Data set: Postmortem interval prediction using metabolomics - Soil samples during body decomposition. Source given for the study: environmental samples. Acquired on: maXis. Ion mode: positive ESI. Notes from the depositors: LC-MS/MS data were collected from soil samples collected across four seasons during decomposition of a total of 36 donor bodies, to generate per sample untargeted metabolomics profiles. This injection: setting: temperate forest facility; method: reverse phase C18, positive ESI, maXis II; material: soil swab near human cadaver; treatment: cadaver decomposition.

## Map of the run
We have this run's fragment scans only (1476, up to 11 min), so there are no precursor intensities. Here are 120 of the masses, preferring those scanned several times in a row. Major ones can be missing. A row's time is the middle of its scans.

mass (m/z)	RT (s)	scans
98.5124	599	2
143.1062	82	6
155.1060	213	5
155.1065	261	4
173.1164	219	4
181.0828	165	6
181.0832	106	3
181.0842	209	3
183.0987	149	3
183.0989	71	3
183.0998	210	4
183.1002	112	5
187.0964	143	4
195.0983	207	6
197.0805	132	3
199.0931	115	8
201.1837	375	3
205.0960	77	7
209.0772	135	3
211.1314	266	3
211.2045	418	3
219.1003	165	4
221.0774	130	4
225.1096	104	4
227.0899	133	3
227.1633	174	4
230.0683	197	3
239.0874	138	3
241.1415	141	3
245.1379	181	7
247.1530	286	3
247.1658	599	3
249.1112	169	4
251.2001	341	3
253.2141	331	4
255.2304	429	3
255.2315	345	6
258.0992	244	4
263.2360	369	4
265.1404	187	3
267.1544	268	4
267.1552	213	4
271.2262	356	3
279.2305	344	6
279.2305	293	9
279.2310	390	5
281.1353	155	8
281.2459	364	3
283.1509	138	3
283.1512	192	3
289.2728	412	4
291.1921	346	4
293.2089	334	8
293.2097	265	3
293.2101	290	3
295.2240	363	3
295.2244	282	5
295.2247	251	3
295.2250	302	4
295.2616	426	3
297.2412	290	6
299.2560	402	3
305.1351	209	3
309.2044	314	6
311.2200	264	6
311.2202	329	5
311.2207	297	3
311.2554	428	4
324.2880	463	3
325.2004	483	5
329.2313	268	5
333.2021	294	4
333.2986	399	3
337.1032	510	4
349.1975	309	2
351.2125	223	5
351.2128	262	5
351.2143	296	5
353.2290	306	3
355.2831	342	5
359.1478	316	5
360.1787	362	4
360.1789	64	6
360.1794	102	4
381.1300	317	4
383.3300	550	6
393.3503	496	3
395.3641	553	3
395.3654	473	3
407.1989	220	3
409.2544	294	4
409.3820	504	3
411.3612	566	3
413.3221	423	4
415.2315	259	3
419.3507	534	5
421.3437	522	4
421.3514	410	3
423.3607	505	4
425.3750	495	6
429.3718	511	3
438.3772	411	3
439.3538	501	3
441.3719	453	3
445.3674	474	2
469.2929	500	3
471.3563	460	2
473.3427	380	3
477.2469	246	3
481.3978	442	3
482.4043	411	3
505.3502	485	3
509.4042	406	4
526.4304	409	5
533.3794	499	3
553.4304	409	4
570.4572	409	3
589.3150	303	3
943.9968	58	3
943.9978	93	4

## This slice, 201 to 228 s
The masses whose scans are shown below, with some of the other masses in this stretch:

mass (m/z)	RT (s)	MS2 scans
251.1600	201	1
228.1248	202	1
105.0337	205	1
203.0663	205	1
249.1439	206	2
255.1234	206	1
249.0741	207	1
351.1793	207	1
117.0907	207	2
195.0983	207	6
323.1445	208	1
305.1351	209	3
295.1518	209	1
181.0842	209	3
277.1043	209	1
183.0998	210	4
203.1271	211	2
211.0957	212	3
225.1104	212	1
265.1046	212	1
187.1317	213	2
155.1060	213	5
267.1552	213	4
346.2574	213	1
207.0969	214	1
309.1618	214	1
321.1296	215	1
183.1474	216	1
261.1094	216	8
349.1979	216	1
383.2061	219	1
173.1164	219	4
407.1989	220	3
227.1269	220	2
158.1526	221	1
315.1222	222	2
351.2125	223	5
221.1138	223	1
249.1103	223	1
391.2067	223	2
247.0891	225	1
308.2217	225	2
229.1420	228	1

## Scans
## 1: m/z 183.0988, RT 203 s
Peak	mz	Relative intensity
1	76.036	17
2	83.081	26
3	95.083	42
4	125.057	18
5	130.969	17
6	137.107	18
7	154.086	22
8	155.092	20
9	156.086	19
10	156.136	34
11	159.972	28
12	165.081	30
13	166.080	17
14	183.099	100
Ion formula C6H11N6O+; adduct and structure open. This scan alone may not settle the call.

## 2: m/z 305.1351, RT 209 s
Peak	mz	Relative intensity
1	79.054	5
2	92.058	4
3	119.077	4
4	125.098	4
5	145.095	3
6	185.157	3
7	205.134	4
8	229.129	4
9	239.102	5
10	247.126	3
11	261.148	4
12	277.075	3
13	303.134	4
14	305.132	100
Mass differences fit CO2 to 261.148. Fragments with one fitting formula: 145.095 C6H13N2O2+.

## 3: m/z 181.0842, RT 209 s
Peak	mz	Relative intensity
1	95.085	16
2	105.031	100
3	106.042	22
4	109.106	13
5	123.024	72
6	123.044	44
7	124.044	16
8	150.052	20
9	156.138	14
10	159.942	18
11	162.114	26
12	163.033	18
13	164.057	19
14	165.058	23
Ion formula C10H13O3+; adduct and structure open. This scan alone may not settle the call. Much of the strong signal is not assigned to this ion.

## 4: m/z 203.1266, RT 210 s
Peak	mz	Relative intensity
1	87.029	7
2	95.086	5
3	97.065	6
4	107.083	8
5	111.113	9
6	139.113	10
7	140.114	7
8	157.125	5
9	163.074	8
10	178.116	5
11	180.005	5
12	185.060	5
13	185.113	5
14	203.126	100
C10H19O4+; most likely C10H18O4 as [M+H]+. No structure assigned.

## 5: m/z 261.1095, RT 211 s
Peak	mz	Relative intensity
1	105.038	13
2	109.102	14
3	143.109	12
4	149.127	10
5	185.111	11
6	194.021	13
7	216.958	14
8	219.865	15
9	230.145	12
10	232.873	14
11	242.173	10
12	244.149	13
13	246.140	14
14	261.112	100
Ion formula C13H18NaO4+; adduct and structure open. Another ion of the same compound would help confirm this. Much of the strong signal is not assigned to this ion.

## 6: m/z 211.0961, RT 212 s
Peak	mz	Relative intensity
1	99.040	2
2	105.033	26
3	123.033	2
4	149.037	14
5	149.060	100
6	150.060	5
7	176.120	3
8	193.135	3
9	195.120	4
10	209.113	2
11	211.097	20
[M+H]+ of C11H14O4, probably 2-(2-Hydroxyethoxy)ethyl benzoate, O=C(OCCOCCO)c1ccccc1. Estimated probability 0.77. Class: Benzene and substituted derivatives. This scan alone may not settle the call.
Peak formulas, by exact mass: m/z 105.033 C7H5O+ benzoyl; m/z 149.060 C9H9O2+ (piece *CCOC(=O)c1ccccc1); m/z 211.097 precursor
Candidates for C11H14O4 [M+H]+, with the chance of each: 2-(2-Hydroxyethoxy)ethyl benzoate, O=C(OCCOCCO)c1ccccc1, p=0.77; none of these, p=0.23

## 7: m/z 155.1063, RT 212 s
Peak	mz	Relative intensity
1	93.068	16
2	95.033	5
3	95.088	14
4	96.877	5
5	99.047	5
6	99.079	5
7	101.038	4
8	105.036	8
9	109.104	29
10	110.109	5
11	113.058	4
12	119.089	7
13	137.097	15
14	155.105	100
Ion formula C9H15O2+; adduct and structure open. This scan alone may not settle the call.

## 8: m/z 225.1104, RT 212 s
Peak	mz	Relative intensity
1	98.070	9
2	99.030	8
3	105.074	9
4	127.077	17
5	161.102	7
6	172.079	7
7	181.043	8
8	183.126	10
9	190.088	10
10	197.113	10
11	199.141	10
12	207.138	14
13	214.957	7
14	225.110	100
Appears at about the same time as scan 4, and the two masses fit one molecule, C10H18O4, as [M+H]+ there and [M+Na]+ here. Going by this scan only: Best ion formula, uncertain: C12H17O4+. This scan alone may not settle the call.

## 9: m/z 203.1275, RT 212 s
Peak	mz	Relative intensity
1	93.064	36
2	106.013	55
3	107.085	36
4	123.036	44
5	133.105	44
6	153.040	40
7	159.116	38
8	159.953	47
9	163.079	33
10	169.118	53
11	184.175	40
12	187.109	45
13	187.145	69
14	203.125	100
Ion formula C10H19O4+; adduct and structure open. This scan alone may not settle the call.

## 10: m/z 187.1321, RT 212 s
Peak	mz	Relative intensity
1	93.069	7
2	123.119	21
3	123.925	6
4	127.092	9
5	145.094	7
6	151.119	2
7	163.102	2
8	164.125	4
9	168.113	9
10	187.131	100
Best ion formula, uncertain: C10H19O3+. Estimated probability 0.58.
Peak formulas, by exact mass: m/z 93.069 C7H9+; m/z 123.119 C9H15+ (CH2O2 + H2O lost); m/z 187.131 precursor
Candidates for C10H18O3 [M+H]+, with the chance of each: Cyclobutyrol, CCC(C(=O)O)C1(O)CCCCC1, p=0.27; none of these, p=0.73

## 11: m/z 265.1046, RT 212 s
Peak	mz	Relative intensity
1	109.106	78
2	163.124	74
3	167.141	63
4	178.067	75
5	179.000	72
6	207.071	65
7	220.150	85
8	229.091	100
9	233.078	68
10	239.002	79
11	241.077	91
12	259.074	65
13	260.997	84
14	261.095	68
Best ion formula, uncertain: C12H18NaO5+. Another ion of the same compound would help confirm this. Much of the strong signal is not assigned to this ion.

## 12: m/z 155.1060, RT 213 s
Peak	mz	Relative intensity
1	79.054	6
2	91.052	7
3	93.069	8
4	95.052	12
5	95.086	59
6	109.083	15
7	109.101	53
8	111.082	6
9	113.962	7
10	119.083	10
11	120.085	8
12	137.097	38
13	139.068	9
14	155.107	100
C9H15O2+; most likely C9H14O2 as [M+H]+. No structure assigned. This scan alone may not settle the call. Estimated probability 0.86.
Peak formulas, by exact mass: m/z 79.054 C6H7+ (C3H8O2 lost); m/z 91.052 C7H7+; m/z 93.069 C7H9+ (C2H6O2 lost); m/z 95.086 C7H11+ (C2H4O2 lost); m/z 109.101 C8H13+ (CH2O2 lost); m/z 111.082 C7H11O+ (C2H4O lost); m/z 137.097 C9H13O+ (H2O lost); m/z 155.107 precursor
Candidates for C9H14O2 [M+H]+, with the chance of each: 5-pent-1-enyloxolan-2-one, CCCC=CC1CCC(=O)O1, p=0.13; 5-(3-methylbut-1-enyl)oxolan-2-one, CC(C)C=CC1CCC(=O)O1, p=0.04; none of these, p=0.83

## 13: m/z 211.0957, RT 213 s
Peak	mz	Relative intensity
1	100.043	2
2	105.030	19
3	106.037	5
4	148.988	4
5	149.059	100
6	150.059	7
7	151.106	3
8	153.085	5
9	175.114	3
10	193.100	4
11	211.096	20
[M+H]+ of C11H14O4, probably 2-(2-Hydroxyethoxy)ethyl benzoate, O=C(OCCOCCO)c1ccccc1. Estimated probability 0.77. Class: Benzene and substituted derivatives. This scan alone may not settle the call.
Peak formulas, by exact mass: m/z 149.059 C9H9O2+ (piece *CCOC(=O)c1ccccc1); m/z 211.096 precursor
Candidates for C11H14O4 [M+H]+, with the chance of each: 2-(2-Hydroxyethoxy)ethyl benzoate, O=C(OCCOCCO)c1ccccc1, p=0.77; none of these, p=0.23

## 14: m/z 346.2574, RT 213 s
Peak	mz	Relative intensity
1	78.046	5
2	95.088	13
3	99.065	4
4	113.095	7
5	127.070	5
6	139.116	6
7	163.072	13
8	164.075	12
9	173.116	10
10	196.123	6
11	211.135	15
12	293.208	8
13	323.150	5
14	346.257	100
No annotation.

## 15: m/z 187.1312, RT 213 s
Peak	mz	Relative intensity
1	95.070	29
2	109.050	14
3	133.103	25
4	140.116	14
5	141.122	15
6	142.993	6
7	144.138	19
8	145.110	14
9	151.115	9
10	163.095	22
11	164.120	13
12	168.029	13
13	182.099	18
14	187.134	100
Best ion formula, uncertain: C10H19O3+. This scan alone may not settle the call.

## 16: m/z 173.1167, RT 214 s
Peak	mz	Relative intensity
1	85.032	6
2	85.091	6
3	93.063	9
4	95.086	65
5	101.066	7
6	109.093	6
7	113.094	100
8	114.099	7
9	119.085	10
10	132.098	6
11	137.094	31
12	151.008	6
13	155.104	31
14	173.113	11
Best ion formula, uncertain: C9H17O3+.

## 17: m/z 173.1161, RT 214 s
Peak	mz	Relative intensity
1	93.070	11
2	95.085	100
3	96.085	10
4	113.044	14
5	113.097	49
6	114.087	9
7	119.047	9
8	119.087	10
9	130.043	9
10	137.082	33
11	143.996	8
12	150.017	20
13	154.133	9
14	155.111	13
Best ion formula, uncertain: C9H17O3+. Estimated probability 0.64.
Peak formulas, by exact mass: m/z 93.070 C7H9+; m/z 95.085 C7H11+ (C2H6O3 lost); m/z 113.097 C7H13O+ (C2H4O2 lost); m/z 119.087 C9H11+ (3 H2O lost)
Candidates for C9H16O3 [M+H]+, with the chance of each: [(2S,3S,4S)-2,3-dimethyloxan-4-yl] acetate, CC(=O)OC1CCOC(C)C1C, p=0.11; 7-methyl-3-oxooctanoic acid, CC(C)CCCC(=O)CC(=O)O, p=0.04; none of these, p=0.85

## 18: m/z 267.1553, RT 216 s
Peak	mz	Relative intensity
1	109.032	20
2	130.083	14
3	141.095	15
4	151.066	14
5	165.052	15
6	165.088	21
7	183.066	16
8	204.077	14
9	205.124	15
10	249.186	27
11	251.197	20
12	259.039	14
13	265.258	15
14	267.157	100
Best ion formula, uncertain: C15H23O4+. This scan alone may not settle the call. Much of the strong signal is not assigned to this ion.

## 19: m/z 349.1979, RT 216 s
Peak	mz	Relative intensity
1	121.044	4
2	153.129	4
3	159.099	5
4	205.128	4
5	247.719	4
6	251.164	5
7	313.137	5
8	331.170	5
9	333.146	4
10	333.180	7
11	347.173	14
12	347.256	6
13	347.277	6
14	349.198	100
Fragments with one fitting formula: 153.129 C10H17O+.

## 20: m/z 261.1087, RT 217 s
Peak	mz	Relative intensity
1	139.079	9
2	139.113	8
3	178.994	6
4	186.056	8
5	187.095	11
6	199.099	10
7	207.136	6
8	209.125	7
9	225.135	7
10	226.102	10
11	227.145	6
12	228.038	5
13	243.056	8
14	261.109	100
Ion formula C13H18NaO4+; adduct and structure open. Another ion of the same compound would help confirm this.

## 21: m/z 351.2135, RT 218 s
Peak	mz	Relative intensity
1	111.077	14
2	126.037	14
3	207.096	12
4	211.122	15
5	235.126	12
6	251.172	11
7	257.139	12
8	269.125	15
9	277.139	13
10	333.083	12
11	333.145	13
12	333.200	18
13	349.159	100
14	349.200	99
Best ion formula, uncertain: C18H32NaO5+. This scan alone may not settle the call.

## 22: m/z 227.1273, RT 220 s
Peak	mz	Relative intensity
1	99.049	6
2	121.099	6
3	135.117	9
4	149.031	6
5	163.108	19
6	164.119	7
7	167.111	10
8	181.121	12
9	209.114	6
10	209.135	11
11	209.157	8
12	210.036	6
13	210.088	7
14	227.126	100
Mass differences fit CH2O2 to 181.121.

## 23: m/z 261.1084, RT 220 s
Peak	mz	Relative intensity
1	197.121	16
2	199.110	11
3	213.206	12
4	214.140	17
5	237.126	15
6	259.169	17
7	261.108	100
Best ion formula, uncertain: C13H18NaO4+. Another ion of the same compound would help confirm this.

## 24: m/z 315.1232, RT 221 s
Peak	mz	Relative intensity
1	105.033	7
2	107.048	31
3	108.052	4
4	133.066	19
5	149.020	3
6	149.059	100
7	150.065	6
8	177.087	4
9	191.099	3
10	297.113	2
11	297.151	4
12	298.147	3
[M+H]+ of C18H18O5, probably Diethylene glycol dibenzoate, O=C(OCCOCCOC(=O)c1ccccc1)c1ccccc1. Estimated probability 0.88. Class: Benzene and substituted derivatives.
Peak formulas, by exact mass: m/z 105.033 C7H5O+ benzoyl; m/z 107.048 C7H7O+ (piece *C(=O)c1ccccc1); m/z 133.066 C9H9O+; m/z 149.059 C9H9O2+ (piece *CCOC(=O)c1ccccc1)
Candidates for C18H18O5 [M+H]+, with the chance of each: Diethylene glycol dibenzoate, O=C(OCCOCCOC(=O)c1ccccc1)c1ccccc1, p=0.88; none of these, p=0.12

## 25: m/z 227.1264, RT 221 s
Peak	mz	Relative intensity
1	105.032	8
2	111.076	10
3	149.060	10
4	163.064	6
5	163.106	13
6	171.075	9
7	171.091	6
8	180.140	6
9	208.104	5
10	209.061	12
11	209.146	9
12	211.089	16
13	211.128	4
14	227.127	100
Best ion formula, uncertain: C12H19O4+. This scan alone may not settle the call.

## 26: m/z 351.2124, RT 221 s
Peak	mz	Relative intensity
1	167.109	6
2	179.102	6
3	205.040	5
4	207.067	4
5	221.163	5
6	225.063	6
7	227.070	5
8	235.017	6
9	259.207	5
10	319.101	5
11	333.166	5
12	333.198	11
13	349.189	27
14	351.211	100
Best ion formula, uncertain: C18H32NaO5+. This scan alone may not settle the call.

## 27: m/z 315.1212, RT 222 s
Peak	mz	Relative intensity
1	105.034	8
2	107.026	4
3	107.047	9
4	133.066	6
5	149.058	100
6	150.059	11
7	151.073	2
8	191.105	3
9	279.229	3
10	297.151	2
[M+H]+ of C18H18O5, probably Diethylene glycol dibenzoate, O=C(OCCOCCOC(=O)c1ccccc1)c1ccccc1. Estimated probability 0.84. Class: Benzene and substituted derivatives. This scan alone may not settle the call.
Peak formulas, by exact mass: m/z 105.034 C7H5O+ benzoyl; m/z 133.066 C9H9O+; m/z 149.058 C9H9O2+ (piece *CCOC(=O)c1ccccc1)
Candidates for C18H18O5 [M+H]+, with the chance of each: Diethylene glycol dibenzoate, O=C(OCCOCCOC(=O)c1ccccc1)c1ccccc1, p=0.84; none of these, p=0.16

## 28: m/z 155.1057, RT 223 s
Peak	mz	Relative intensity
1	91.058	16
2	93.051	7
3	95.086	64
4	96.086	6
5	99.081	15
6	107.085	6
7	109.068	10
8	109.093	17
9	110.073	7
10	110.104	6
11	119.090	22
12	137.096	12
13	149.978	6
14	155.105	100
C9H15O2+; most likely C9H14O2 as [M+H]+. No structure assigned. Estimated probability 0.85.
Peak formulas, by exact mass: m/z 95.086 C7H11+ (C2H4O2 lost); m/z 99.081 C6H11O+ (C3H4O lost); m/z 107.085 C8H11+ (CH4O2 lost); m/z 137.096 C9H13O+ (H2O lost); m/z 155.105 precursor
Candidates for C9H14O2 [M+H]+, with the chance of each: Godecke, O=C1CC2(CCCCC2)CO1, p=0.16; Octahydrocoumarin, trans-(-)-, O=C1CCC2CCCCC2O1, p=0.13; none of these, p=0.71

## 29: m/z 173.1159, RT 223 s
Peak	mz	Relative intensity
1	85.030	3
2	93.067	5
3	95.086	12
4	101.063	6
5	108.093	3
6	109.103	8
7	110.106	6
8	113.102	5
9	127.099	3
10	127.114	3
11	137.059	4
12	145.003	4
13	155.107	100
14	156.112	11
C9H17O3+; most likely C9H16O3 as [M+H]+. No structure assigned. This scan alone may not settle the call. Estimated probability 0.90.
Peak formulas, by exact mass: m/z 95.086 C7H11+ (C2H6O3 lost); m/z 155.107 C9H15O2+ (H2O lost)
Candidates for C9H16O3 [M+H]+, with the chance of each: Hexacyclonate, O=C(O)CC1(CO)CCCCC1, p=0.20; 6-(2-hydroxybutyl)oxan-2-one, CCC(O)CC1CCCC(=O)O1, p=0.07; FA 9:1+1O, O=CCCCCCCCC(=O)O, p=0.07; 8-oxo-nonanoic acid, CC(=O)CCCCCCC(=O)O, p=0.06; none of these, p=0.60

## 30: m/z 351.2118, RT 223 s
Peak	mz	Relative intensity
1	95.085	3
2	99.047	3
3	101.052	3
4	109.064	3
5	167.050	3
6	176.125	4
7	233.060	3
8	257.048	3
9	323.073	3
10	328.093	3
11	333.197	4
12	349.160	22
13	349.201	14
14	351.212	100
Best ion formula, uncertain: C18H32NaO5+. This scan alone may not settle the call.

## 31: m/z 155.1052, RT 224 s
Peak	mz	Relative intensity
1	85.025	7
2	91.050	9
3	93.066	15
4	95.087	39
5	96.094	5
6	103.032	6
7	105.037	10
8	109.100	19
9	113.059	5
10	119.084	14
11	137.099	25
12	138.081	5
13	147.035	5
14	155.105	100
Ion formula C9H15O2+; adduct and structure open. This scan alone may not settle the call.

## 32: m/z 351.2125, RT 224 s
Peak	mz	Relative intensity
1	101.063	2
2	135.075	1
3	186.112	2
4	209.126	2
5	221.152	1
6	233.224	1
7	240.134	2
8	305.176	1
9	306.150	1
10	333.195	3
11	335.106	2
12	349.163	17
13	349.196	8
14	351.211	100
Best ion formula, uncertain: C18H32NaO5+. This scan alone may not settle the call.

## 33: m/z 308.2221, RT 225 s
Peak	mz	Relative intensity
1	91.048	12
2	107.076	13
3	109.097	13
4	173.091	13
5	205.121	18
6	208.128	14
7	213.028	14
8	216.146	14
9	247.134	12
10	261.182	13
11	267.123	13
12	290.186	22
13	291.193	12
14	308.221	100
Best ion formula, uncertain: C18H30NO3+.

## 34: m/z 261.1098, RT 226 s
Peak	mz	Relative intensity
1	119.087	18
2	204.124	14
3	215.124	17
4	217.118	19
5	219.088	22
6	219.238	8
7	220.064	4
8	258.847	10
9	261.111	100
Best ion formula, uncertain: C13H18NaO4+. Another ion of the same compound would help confirm this.

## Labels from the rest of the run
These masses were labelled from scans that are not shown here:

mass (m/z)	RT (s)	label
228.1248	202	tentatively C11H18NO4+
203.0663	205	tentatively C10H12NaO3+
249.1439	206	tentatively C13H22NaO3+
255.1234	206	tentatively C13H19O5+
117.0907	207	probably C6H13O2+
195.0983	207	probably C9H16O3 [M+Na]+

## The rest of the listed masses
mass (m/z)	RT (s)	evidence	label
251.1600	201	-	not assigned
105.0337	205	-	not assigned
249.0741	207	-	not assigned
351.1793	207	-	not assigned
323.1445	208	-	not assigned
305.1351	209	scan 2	not assigned
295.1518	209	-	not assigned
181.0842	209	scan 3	probably C10H13O3+ (the spectrum may be mixed)
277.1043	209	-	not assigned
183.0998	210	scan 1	probably C6H11N6O+
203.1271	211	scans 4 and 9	probably C10H18O4 [M+H]+
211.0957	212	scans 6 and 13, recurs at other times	likely 2-(2-Hydroxyethoxy)ethyl benzoate, C11H14O4 [M+H]+, usually a lab contaminant (perhaps background, or a peak's tail)
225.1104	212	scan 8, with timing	tentatively C12H17O4+, though it may just be [M+Na]+ of the molecule that gives 203.1271 (C10H18O4)
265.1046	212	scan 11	tentatively C12H18NaO5+ (the spectrum may be mixed)
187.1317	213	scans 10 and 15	tentatively C10H19O3+
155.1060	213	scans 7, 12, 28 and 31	probably C9H14O2 [M+H]+
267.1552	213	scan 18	tentatively C15H23O4+ (the spectrum may be mixed)
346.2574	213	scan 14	not assigned
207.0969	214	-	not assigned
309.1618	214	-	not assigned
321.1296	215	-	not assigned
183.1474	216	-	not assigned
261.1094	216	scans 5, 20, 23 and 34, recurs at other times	probably C13H18NaO4+ (the spectrum may be mixed) (perhaps background, or a peak's tail)
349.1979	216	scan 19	not assigned
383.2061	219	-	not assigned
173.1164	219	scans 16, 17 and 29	probably C9H16O3 [M+H]+
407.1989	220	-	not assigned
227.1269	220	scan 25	tentatively C12H19O4+
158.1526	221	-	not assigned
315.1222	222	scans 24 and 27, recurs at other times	likely Diethylene glycol dibenzoate, C18H18O5 [M+H]+, usually a lab contaminant (perhaps background, or a peak's tail)
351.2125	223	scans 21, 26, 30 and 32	tentatively C18H32NaO5+
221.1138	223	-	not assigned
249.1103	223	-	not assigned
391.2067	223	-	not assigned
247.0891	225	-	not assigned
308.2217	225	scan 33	tentatively C18H30NO3+
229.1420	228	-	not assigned